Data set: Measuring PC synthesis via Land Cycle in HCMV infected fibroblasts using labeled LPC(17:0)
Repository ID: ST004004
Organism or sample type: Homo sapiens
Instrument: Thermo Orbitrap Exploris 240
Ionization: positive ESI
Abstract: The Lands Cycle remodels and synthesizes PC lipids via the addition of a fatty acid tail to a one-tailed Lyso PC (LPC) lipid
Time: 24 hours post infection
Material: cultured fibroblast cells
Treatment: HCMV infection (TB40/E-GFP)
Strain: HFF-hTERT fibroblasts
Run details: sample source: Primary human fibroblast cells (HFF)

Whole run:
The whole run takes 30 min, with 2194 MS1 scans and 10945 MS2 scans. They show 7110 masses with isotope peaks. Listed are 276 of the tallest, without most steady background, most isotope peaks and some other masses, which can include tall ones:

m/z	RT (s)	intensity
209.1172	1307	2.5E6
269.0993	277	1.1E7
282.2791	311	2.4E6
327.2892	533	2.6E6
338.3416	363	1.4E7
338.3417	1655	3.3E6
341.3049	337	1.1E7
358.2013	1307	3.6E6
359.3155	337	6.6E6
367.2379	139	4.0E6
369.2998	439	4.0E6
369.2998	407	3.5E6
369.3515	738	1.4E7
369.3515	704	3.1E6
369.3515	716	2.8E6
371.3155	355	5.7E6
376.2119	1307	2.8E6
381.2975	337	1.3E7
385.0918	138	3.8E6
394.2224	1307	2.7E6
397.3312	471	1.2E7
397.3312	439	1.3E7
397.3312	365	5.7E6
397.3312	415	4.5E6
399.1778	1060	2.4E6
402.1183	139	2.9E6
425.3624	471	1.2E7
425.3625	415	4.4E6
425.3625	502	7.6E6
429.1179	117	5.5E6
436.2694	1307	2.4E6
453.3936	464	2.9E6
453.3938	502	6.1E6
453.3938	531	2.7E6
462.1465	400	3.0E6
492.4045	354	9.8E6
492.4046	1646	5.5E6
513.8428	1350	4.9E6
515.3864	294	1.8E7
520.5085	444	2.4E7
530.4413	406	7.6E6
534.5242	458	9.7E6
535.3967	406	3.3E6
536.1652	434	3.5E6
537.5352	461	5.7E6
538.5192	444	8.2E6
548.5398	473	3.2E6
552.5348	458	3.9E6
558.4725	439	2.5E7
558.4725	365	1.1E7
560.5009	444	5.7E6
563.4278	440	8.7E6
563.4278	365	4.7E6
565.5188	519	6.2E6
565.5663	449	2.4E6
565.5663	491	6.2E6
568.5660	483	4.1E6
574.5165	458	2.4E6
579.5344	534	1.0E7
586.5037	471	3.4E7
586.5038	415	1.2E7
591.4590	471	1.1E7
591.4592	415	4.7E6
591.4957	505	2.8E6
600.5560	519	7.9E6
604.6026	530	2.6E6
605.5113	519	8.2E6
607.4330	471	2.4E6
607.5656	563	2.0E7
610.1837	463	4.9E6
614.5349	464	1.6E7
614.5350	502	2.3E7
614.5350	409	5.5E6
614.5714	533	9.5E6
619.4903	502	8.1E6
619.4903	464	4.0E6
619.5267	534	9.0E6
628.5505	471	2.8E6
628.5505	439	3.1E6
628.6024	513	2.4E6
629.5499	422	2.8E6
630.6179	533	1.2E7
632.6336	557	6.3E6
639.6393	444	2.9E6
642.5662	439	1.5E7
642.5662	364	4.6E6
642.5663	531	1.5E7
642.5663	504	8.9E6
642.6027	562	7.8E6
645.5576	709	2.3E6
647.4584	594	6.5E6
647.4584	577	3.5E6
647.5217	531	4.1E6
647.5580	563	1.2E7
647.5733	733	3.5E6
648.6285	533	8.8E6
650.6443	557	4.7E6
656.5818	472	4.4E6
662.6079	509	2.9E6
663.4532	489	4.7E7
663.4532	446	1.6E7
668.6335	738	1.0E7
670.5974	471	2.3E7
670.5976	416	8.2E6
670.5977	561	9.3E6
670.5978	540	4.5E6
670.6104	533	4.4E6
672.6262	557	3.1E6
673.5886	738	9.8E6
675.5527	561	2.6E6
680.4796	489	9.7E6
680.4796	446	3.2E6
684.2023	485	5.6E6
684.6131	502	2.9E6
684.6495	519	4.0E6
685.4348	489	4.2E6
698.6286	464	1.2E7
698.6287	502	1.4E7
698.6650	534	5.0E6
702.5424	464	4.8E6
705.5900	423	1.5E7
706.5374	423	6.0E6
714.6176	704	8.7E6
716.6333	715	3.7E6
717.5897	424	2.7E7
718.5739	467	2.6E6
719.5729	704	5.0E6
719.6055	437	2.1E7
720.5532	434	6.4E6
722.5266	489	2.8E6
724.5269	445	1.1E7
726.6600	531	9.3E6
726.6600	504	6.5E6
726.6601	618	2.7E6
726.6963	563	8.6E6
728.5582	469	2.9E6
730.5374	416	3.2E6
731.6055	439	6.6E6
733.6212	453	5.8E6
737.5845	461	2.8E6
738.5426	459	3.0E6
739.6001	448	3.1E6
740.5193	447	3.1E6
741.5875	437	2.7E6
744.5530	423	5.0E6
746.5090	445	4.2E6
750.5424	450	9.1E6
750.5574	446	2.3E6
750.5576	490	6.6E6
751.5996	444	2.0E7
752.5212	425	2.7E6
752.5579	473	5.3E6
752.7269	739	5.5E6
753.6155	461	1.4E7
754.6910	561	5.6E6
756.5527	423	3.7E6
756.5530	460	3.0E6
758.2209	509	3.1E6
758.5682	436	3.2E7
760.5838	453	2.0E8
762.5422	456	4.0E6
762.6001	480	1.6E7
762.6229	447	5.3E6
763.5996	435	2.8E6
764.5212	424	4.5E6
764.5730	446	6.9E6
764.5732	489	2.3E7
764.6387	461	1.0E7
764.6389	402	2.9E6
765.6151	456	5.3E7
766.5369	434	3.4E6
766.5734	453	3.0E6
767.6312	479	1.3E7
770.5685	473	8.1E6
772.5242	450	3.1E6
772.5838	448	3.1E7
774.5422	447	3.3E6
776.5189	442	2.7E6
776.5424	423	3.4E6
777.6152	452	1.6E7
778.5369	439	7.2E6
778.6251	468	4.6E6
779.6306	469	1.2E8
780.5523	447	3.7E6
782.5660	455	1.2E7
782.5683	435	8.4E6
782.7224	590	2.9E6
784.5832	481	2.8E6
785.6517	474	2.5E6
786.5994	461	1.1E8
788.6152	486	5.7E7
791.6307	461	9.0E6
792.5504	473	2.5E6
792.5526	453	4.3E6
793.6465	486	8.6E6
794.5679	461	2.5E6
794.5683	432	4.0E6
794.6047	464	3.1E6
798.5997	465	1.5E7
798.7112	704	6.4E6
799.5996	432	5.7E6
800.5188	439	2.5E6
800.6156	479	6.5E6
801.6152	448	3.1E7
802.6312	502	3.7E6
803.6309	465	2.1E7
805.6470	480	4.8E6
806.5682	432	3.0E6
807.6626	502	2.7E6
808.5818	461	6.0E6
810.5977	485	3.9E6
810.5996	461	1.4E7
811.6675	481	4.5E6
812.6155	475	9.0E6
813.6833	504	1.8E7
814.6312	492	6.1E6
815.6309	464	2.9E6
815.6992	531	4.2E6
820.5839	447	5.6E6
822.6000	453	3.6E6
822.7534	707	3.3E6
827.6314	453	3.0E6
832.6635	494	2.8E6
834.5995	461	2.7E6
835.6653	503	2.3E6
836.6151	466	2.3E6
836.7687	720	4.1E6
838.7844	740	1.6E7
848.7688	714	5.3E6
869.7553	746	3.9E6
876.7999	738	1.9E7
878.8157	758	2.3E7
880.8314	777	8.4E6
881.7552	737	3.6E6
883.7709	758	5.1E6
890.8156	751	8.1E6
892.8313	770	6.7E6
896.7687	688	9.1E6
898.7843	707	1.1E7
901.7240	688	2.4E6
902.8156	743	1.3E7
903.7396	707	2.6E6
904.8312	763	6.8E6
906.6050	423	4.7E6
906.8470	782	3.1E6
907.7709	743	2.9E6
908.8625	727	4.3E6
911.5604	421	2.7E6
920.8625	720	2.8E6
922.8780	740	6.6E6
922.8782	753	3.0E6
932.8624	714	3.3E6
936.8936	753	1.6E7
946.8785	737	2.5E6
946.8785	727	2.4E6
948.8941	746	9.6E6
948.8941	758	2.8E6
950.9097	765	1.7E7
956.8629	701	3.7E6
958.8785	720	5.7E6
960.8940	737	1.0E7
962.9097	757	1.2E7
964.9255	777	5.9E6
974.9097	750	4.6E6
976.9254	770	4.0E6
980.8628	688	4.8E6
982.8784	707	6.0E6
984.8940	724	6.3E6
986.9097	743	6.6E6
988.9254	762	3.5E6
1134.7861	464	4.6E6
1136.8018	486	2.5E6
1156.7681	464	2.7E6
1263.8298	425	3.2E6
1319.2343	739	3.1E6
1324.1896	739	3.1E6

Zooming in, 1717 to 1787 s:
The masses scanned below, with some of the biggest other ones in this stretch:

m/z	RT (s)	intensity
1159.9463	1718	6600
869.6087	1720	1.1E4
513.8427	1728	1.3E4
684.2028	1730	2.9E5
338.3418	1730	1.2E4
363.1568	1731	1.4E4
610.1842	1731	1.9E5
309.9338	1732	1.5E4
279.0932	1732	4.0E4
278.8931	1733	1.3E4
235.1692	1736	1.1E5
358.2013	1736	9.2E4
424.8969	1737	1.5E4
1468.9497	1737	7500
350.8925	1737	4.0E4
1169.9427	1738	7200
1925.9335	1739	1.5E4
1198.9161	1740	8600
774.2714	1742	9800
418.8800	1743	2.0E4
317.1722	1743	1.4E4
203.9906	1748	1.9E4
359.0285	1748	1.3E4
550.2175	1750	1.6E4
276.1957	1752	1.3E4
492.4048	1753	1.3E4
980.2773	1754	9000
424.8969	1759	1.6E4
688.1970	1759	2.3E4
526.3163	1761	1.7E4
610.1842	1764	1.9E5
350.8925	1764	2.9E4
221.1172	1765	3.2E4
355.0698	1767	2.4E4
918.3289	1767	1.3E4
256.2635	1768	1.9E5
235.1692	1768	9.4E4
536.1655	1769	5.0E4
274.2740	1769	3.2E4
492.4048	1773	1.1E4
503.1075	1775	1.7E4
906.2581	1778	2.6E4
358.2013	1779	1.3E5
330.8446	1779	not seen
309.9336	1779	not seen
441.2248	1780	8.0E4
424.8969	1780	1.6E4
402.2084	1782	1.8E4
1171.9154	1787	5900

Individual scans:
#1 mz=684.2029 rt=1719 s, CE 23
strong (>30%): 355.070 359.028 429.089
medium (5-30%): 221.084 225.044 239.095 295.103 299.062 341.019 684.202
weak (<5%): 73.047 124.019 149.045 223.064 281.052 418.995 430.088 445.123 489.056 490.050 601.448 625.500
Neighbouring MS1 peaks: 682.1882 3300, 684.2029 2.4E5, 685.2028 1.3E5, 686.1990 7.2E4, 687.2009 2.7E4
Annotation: Likely siloxane background ion.

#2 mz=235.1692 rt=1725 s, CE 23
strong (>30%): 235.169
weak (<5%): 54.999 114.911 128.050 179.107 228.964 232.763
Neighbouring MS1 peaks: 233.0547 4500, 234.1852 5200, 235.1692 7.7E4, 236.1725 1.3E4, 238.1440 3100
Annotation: The ion is C15H23O2+. This scan alone may not settle the call.

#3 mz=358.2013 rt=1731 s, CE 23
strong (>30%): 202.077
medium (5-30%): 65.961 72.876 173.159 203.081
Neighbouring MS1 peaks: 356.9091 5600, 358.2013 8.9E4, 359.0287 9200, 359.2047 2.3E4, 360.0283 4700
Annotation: Best ion formula, uncertain: C21H28NO4+. This ion alone may not settle the call. Much of the strong signal is not assigned to this ion.

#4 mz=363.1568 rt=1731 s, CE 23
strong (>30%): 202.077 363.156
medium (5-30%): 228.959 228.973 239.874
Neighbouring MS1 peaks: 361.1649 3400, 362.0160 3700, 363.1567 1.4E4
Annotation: Best ion formula, uncertain: C21H24NaO4+. This ion alone may not settle the call.

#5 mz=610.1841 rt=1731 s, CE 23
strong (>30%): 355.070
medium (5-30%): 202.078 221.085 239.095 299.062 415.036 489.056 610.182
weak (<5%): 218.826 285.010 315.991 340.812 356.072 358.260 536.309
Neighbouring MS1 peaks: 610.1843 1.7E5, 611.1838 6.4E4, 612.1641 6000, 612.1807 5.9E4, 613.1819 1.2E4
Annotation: Likely siloxane background ion.

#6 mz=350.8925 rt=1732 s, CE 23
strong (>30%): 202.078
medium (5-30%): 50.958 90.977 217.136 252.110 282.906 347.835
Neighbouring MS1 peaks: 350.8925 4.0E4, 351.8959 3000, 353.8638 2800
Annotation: Likely inorganic or metal-containing ion. This scan alone may not settle the call.

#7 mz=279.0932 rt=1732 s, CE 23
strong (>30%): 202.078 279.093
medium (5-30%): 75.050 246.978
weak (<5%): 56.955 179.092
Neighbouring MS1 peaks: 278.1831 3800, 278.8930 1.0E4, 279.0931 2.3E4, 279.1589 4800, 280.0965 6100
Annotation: Best ion formula, uncertain: C18H16OP+.

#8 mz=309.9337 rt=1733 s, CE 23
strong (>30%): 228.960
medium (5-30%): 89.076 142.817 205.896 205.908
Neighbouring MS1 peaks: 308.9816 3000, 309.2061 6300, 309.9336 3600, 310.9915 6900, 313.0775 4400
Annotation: Likely inorganic or metal-containing ion.

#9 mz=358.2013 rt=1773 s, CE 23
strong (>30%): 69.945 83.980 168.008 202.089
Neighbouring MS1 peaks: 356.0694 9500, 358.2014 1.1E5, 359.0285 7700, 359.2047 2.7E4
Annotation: Best ion formula, uncertain: C21H28NO4+. Much of the strong signal is not assigned to this ion.

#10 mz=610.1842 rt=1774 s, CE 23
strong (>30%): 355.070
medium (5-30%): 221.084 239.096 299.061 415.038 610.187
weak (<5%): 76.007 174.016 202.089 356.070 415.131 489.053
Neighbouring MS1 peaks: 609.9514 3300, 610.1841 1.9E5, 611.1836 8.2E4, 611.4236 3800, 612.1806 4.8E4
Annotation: Likely siloxane background ion.

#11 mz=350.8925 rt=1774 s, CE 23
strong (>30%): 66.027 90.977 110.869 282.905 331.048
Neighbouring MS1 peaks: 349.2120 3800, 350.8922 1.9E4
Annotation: Likely inorganic or metal-containing ion.

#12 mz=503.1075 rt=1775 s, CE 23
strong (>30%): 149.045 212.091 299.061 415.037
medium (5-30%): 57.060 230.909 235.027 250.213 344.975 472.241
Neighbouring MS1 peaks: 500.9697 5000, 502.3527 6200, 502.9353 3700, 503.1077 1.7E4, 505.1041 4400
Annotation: Likely siloxane background ion. This scan alone may not settle the call.

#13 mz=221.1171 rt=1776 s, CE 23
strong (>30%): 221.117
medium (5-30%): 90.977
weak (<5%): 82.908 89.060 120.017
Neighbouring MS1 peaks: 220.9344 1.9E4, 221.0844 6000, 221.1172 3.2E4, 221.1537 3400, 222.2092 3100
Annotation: Best ion formula, uncertain: C13H17O3+.

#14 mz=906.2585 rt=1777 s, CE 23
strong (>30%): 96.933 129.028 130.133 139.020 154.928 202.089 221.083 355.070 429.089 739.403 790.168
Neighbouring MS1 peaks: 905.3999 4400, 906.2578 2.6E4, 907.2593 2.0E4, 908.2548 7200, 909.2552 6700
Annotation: Likely siloxane background ion. This scan alone may not settle the call.

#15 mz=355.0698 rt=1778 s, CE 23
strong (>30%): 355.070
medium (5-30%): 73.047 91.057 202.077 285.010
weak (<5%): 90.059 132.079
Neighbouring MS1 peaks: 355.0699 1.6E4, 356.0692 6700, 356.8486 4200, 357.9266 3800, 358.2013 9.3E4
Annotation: Likely siloxane background ion.

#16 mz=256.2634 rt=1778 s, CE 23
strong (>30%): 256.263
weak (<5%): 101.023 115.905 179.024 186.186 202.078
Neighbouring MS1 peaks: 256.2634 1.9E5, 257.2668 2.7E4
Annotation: Best ion formula, uncertain: C16H34NO+.

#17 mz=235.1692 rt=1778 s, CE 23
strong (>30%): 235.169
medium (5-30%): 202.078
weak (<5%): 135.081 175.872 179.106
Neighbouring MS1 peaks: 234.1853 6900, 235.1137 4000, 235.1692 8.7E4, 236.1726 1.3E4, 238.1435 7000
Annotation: Best ion formula, uncertain: C15H23O2+.

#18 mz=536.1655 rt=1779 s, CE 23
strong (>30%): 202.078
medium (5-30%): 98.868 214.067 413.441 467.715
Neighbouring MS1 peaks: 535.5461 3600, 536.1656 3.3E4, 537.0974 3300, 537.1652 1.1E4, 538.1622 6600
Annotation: Likely siloxane background ion. This scan alone may not settle the call.

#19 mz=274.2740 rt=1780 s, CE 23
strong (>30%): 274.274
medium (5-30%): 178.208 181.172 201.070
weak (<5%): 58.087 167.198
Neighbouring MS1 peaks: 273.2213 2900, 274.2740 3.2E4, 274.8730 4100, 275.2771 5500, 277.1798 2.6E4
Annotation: Best ion formula, uncertain: C16H36NO2+.

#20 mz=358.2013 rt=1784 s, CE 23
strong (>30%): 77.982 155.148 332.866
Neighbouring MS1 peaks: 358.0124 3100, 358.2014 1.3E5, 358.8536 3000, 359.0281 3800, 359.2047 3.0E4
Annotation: Best ion formula, uncertain: C21H28NO4+.

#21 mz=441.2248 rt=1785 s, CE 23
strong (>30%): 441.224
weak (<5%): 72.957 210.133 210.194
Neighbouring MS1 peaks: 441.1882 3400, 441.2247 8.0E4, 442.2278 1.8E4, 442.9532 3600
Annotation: Best ion formula, uncertain: C24H34NaO6+. This ion alone may not settle the call.

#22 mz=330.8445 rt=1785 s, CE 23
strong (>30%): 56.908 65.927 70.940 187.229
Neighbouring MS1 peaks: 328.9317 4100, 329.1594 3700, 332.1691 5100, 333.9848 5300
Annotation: Likely inorganic or metal-containing ion.

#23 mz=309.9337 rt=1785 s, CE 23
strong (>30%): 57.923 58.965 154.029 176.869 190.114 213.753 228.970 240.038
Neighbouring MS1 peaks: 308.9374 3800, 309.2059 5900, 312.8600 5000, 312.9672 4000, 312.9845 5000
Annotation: Likely inorganic or metal-containing ion.

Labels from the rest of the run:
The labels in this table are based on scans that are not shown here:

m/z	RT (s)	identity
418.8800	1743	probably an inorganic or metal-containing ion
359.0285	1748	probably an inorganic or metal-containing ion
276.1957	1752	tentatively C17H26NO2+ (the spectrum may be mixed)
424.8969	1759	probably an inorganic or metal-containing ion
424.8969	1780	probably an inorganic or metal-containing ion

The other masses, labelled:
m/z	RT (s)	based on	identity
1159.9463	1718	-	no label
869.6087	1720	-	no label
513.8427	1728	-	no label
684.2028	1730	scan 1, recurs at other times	probably a siloxane background ion (perhaps background, or a peak's tail)
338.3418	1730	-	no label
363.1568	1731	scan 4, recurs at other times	tentatively C21H24NaO4+ (perhaps background, or a peak's tail)
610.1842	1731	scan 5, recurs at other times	probably a siloxane background ion (perhaps background, or a peak's tail)
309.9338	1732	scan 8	probably an inorganic or metal-containing ion
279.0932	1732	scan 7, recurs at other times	tentatively C18H16OP+ (perhaps background, or a peak's tail)
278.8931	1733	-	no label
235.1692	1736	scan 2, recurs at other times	probably C15H23O2+ (perhaps background, or a peak's tail)
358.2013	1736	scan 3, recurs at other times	tentatively C21H28NO4+ (the spectrum may be mixed) (perhaps background, or a peak's tail)
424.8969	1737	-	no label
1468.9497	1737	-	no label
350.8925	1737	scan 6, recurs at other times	probably an inorganic or metal-containing ion (perhaps background, or a peak's tail)
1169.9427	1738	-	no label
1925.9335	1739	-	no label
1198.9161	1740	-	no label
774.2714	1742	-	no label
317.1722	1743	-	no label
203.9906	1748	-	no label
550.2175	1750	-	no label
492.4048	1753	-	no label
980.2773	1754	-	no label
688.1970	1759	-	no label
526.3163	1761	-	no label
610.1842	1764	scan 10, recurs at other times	probably a siloxane background ion (perhaps background, or a peak's tail)
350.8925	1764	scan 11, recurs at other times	probably an inorganic or metal-containing ion (perhaps background, or a peak's tail)
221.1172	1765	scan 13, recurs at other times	tentatively C13H17O3+ (perhaps background, or a peak's tail)
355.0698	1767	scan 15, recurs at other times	probably a siloxane background ion (perhaps background, or a peak's tail)
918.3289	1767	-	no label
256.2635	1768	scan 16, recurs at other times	tentatively C16H34NO+ (perhaps background, or a peak's tail)
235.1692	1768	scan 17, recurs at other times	tentatively C15H23O2+ (perhaps background, or a peak's tail)
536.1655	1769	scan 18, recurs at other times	probably a siloxane background ion (perhaps background, or a peak's tail)
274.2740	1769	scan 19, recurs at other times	tentatively C16H36NO2+ (perhaps background, or a peak's tail)
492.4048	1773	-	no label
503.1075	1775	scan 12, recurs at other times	probably a siloxane background ion (perhaps background, or a peak's tail)
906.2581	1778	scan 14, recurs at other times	probably a siloxane background ion (perhaps background, or a peak's tail)
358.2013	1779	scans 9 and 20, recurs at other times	tentatively C21H28NO4+ (the spectrum may be mixed) (perhaps background, or a peak's tail)
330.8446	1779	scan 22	probably an inorganic or metal-containing ion (not in the survey scan, so doubtful)
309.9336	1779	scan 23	probably an inorganic or metal-containing ion (not in the survey scan, so doubtful)
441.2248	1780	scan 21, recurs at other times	tentatively C24H34NaO6+ (perhaps background, or a peak's tail)
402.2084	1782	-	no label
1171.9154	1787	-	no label